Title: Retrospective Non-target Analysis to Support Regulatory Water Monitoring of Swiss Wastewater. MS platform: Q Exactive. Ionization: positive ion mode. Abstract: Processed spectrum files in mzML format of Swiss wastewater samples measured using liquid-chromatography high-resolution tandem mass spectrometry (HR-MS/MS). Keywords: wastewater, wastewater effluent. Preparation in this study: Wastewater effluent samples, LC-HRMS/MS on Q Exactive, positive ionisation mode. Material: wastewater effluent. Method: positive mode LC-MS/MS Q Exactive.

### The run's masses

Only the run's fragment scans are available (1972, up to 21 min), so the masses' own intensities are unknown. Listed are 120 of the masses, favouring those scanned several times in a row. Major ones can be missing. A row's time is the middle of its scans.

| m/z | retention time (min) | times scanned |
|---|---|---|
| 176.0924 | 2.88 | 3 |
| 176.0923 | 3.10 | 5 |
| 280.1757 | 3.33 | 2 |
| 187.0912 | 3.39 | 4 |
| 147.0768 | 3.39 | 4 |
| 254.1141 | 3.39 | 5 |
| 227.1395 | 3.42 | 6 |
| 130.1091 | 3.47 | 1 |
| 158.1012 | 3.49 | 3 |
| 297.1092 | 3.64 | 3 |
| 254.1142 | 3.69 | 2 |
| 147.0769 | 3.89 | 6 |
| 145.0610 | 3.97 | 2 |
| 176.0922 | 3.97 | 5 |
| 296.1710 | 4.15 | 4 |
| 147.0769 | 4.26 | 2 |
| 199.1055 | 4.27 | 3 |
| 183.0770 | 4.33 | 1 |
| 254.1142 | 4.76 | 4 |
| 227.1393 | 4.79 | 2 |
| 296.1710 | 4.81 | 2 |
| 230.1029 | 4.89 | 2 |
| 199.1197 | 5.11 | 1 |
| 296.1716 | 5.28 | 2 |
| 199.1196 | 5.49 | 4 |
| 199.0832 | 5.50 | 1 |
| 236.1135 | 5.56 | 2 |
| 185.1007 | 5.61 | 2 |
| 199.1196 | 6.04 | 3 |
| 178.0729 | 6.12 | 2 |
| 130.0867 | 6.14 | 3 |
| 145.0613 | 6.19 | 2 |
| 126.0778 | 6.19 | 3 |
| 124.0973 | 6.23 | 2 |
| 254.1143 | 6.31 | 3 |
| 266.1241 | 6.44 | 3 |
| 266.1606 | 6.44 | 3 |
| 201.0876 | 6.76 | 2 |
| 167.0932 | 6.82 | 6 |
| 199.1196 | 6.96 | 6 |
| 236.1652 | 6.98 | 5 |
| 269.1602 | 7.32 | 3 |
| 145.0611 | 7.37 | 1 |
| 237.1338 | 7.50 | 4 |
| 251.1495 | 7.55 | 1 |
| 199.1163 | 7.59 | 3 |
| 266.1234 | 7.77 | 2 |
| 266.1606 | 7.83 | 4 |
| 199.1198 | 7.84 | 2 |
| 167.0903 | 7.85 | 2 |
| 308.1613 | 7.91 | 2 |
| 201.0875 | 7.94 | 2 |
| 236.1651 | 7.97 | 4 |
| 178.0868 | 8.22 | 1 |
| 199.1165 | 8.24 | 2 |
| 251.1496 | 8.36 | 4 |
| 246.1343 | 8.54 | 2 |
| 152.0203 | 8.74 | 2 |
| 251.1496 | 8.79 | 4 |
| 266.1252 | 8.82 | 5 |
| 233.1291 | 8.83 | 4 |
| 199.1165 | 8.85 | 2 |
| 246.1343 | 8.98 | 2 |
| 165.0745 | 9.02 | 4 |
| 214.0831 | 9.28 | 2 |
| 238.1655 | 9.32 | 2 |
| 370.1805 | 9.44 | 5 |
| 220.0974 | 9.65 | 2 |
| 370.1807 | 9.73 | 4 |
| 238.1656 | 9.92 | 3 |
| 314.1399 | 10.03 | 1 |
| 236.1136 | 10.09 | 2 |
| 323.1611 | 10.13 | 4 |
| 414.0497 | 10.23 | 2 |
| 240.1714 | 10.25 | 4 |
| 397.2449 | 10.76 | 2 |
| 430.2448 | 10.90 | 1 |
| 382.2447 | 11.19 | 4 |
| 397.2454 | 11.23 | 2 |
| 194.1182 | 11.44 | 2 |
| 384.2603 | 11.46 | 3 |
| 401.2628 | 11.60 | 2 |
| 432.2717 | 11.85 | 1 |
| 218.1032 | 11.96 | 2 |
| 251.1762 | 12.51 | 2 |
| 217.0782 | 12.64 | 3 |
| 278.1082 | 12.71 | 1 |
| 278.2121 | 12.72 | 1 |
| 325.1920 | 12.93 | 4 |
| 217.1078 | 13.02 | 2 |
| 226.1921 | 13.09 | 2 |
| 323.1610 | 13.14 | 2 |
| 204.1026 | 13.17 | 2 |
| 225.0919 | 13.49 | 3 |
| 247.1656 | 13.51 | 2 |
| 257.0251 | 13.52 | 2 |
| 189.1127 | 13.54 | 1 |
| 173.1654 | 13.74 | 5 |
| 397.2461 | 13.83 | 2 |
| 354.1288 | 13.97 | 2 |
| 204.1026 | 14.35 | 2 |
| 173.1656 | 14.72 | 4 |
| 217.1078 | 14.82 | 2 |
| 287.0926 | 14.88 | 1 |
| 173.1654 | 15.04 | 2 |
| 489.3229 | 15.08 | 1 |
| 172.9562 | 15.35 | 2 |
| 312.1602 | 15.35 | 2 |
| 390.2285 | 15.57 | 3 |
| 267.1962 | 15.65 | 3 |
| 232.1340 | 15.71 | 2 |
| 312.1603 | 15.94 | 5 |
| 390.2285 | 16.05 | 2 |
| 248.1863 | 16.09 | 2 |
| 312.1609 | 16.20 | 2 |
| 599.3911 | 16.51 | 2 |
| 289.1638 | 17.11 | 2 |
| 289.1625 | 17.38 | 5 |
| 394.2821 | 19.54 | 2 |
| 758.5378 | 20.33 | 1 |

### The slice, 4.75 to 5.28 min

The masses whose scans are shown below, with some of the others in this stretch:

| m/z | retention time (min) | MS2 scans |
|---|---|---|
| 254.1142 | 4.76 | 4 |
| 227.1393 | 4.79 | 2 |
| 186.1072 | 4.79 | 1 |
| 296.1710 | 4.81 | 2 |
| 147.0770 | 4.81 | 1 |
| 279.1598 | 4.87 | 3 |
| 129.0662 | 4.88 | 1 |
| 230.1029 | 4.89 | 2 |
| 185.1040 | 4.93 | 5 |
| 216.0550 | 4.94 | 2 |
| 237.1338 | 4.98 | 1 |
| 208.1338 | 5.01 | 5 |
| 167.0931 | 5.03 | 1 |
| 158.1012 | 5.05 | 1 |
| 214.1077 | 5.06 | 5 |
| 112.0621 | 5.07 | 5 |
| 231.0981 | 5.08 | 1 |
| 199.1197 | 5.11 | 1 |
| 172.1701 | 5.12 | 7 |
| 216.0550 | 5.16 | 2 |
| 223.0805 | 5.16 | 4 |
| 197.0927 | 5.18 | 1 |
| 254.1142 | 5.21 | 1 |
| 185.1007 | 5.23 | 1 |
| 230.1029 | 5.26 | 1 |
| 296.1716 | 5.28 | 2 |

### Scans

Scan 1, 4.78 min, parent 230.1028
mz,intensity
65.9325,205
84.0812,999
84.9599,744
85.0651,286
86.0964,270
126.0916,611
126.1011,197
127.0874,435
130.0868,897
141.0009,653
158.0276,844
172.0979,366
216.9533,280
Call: Best ion formula, uncertain: C10H16NO5+. Estimated probability 0.57.
Peak assignments: m/z 84.0812 C5H10N+ | m/z 85.0651 C5H9O+ | m/z 86.0964 C5H12N+ | m/z 126.0916 C7H12NO+ | m/z 130.0868 C6H12NO2+ | m/z 172.0979 C8H14NO3+ (loss of C2H2O2)

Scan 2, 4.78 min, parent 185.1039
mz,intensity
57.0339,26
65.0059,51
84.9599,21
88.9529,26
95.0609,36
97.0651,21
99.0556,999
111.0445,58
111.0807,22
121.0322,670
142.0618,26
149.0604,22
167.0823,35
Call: Best ion formula, uncertain: C7H13N4O2+. Estimated probability 0.75.
Peak assignments: m/z 99.0556 C4H7N2O+ (loss of C3H6N2O)

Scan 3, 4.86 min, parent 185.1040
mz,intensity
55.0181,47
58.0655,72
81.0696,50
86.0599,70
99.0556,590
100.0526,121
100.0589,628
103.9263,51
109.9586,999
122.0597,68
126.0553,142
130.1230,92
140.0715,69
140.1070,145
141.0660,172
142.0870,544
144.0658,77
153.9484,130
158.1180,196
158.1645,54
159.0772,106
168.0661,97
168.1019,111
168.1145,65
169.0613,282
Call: Best ion formula, uncertain: C7H13N4O2+. A better scan would help confirm this. Some main peaks are unassigned, so the spectrum may be mixed.

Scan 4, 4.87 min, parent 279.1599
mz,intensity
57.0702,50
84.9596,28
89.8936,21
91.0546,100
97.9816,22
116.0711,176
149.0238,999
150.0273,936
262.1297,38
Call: [M+H]+ of C16H22O4; a weak lead is Dibutyl phthalate, CCCCOC(=O)c1ccccc1C(=O)OCCCC or something close to it. Some main peaks are unassigned, so the spectrum may be mixed.

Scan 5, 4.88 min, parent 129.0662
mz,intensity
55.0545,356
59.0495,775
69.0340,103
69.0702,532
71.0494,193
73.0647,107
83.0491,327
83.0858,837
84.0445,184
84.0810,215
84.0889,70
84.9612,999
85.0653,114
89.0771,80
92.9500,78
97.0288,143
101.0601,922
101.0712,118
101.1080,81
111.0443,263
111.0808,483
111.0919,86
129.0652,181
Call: Ion formula C5H9N2O2+; adduct and structure open.

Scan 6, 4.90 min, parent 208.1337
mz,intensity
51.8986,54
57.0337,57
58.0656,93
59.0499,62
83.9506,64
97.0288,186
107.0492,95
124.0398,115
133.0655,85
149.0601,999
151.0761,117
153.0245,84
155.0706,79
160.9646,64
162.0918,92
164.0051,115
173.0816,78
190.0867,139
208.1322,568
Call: Neutral losses: C3H9N to 149.0601. Tentative formulas, best first: C12H18NO2+ 0.64. Top candidate: [M+H]+ of C12H17NO2. If C12H18NO2+: fragments: 162.0918 C10H12NO+, 151.0761 C9H11O2+, 149.0601 C9H9O2+, 133.0655 C9H9O+, 124.0398 C6H6NO2+, 107.0492 C7H7O+, 97.0288 C5H5O2+, 59.0499 C3H7O+, 58.0656 C3H8N+, 57.0337 C3H5O+.

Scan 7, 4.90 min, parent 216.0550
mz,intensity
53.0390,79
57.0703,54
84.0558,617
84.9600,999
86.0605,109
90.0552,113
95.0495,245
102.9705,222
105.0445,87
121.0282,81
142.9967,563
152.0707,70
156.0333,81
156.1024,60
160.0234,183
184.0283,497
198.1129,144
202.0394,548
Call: Neutral losses: CH4O to 184.0283. By mass alone: 152.0707 C8H10NO2+, 95.0495 C6H7O+, 90.0552 C3H8NO2+, 86.0605 C4H8NO+, 84.0558 C3H6N3+, 57.0703 C4H9+, 53.0390 C4H5+.

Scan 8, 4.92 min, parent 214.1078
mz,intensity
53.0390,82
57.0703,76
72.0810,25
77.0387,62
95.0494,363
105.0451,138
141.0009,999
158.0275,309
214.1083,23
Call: Best ion formula, uncertain: C10H16NO4+. This spectrum alone may not be enough to confirm it. Some main peaks are unassigned, so the spectrum may be mixed.

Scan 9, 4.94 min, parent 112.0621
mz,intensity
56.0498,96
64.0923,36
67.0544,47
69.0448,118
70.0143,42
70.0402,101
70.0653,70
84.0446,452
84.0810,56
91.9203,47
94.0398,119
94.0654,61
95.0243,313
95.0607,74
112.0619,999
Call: Ion formula C3H6N5+; adduct and structure open.

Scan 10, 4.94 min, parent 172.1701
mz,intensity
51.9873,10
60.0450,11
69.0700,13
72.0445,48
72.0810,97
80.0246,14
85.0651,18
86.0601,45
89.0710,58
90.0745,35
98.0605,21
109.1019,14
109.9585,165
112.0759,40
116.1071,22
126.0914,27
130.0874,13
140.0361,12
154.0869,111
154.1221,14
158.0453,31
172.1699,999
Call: Best ion formula, uncertain: C10H22NO+.

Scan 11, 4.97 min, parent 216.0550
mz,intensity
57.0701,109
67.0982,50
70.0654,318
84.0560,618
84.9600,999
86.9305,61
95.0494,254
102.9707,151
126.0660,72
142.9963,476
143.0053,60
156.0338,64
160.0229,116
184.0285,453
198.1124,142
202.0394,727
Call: Neutral losses: CH4O to 184.0285. By mass alone: 95.0494 C6H7O+, 84.0560 C3H6N3+, 70.0654 C4H8N+, 57.0701 C4H9+.

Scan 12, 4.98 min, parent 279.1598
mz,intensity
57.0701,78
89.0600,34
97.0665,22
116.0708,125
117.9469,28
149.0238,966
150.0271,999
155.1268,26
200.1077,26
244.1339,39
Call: Ion formula C16H23O4+; adduct and structure open. Some main peaks are unassigned, so the spectrum may be mixed.

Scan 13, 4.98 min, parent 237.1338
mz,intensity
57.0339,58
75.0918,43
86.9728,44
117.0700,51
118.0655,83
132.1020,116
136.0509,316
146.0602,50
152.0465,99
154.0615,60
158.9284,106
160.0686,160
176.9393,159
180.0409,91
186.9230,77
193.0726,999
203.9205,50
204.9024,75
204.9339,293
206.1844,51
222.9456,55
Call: By mass alone: 154.0615 C6H8N3O2+, 132.1020 C6H14NO2+, 118.0655 C8H8N+, 57.0339 C3H5O+.

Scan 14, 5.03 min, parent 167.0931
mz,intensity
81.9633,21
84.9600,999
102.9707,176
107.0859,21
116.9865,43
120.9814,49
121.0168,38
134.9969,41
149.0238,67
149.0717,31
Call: Best ion formula, uncertain: C7H11N4O+. Another ion of the same compound would help confirm this. Some main peaks are unassigned, so the spectrum may be mixed.

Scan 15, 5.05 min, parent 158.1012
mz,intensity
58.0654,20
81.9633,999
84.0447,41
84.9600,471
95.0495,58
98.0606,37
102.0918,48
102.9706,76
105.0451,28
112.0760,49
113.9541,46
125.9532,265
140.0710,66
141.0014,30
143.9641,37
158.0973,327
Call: Not annotated.

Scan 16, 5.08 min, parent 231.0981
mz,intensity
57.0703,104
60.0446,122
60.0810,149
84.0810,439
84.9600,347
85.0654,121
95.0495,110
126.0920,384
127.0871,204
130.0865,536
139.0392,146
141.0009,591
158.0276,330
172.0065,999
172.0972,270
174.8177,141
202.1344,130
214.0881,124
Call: Ion formula C9H15N2O5+; adduct and structure open. A better scan would help confirm this.

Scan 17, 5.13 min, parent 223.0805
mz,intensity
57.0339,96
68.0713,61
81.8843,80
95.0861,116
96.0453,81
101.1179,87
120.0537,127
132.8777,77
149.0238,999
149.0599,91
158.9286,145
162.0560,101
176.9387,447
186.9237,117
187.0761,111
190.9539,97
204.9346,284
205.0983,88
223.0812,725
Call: By mass alone: 95.0861 C7H11+, 57.0339 C3H5O+.

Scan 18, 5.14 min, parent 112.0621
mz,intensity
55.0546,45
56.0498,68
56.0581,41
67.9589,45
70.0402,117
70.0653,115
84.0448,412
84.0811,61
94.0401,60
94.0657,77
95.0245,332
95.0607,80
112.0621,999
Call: Ion formula C3H6N5+; adduct and structure open.

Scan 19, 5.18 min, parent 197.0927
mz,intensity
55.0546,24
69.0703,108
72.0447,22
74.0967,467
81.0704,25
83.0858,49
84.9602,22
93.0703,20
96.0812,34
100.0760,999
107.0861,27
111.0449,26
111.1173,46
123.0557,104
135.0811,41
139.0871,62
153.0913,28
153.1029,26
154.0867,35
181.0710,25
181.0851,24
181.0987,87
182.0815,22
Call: Best ion formula, uncertain: C9H13N2O3+. This spectrum alone may not be enough to confirm it. Estimated probability 0.56.
Peak assignments: m/z 69.0703 C5H9+ | m/z 83.0858 C6H11+ | m/z 100.0760 C5H10NO+ (loss of C4H3NO2) | m/z 123.0557 C6H7N2O+ (loss of C3H6O2) | m/z 139.0871 C7H11N2O+ (loss of C2H2O2)
Ranked candidates for C9H9NO3 [M+NH4]+: 4-Acetamidobenzoic acid, CC(=O)Nc1ccc(C(=O)O)cc1 0.26 | something else 0.74

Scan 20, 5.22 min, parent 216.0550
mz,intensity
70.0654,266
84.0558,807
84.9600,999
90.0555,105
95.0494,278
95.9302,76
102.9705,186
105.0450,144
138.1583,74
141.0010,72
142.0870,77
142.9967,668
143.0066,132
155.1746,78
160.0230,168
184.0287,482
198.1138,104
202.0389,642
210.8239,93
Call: Neutral losses: CH4O to 184.0287. By mass alone: 105.0450 C6H5N2+, 95.0494 C6H7O+, 90.0555 C3H8NO2+, 84.0558 C3H6N3+, 70.0654 C4H8N+.

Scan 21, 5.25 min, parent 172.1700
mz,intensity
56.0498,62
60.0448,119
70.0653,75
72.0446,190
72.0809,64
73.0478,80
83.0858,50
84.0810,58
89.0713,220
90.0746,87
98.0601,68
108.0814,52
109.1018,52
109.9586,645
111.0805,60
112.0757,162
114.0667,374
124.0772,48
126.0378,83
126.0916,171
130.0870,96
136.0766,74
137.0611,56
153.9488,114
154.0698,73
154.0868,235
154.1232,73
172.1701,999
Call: Best ion formula, uncertain: C10H22NO+. A better scan would help confirm this.

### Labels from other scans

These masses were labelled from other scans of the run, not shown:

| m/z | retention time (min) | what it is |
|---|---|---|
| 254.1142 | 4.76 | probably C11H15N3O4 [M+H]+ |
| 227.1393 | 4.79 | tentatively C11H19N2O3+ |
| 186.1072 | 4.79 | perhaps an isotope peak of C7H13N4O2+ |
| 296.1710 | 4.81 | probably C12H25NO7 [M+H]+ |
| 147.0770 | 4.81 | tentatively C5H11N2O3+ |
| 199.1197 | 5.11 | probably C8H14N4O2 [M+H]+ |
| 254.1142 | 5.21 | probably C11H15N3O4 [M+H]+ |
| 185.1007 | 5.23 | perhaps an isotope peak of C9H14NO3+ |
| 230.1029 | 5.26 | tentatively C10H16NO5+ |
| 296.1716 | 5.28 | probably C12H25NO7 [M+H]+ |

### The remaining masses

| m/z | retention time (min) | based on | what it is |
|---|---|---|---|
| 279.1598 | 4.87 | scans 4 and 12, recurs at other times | tentatively Dibutyl phthalate or an isomer, C16H22O4 [M+H]+ (the spectrum may be mixed), usually a lab contaminant (perhaps background, or a peak's tail) |
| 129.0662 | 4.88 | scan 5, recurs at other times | probably C5H9N2O2+ (perhaps background, or a peak's tail) |
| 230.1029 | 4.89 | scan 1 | tentatively C10H16NO5+ |
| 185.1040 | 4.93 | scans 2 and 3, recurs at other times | tentatively C7H13N4O2+ (perhaps background, or a peak's tail) |
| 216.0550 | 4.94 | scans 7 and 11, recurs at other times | unassigned (perhaps background, or a peak's tail) |
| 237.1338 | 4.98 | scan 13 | unassigned |
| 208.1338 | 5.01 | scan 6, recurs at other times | unassigned (perhaps background, or a peak's tail) |
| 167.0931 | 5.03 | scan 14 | tentatively C7H11N4O+ (the spectrum may be mixed) |
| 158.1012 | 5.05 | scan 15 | unassigned |
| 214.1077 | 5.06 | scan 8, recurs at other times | tentatively C10H16NO4+ (the spectrum may be mixed) (perhaps background, or a peak's tail) |
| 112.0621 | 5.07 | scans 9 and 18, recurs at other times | probably C3H6N5+ (perhaps background, or a peak's tail) |
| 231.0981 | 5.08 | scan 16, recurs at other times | probably C9H15N2O5+ (perhaps background, or a peak's tail) |
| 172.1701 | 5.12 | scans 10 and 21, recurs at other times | tentatively C10H22NO+ (perhaps background, or a peak's tail) |
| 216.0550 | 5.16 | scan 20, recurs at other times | unassigned (perhaps background, or a peak's tail) |
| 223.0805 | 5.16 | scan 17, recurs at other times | unassigned (perhaps background, or a peak's tail) |
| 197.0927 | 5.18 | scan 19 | tentatively C9H13N2O3+ |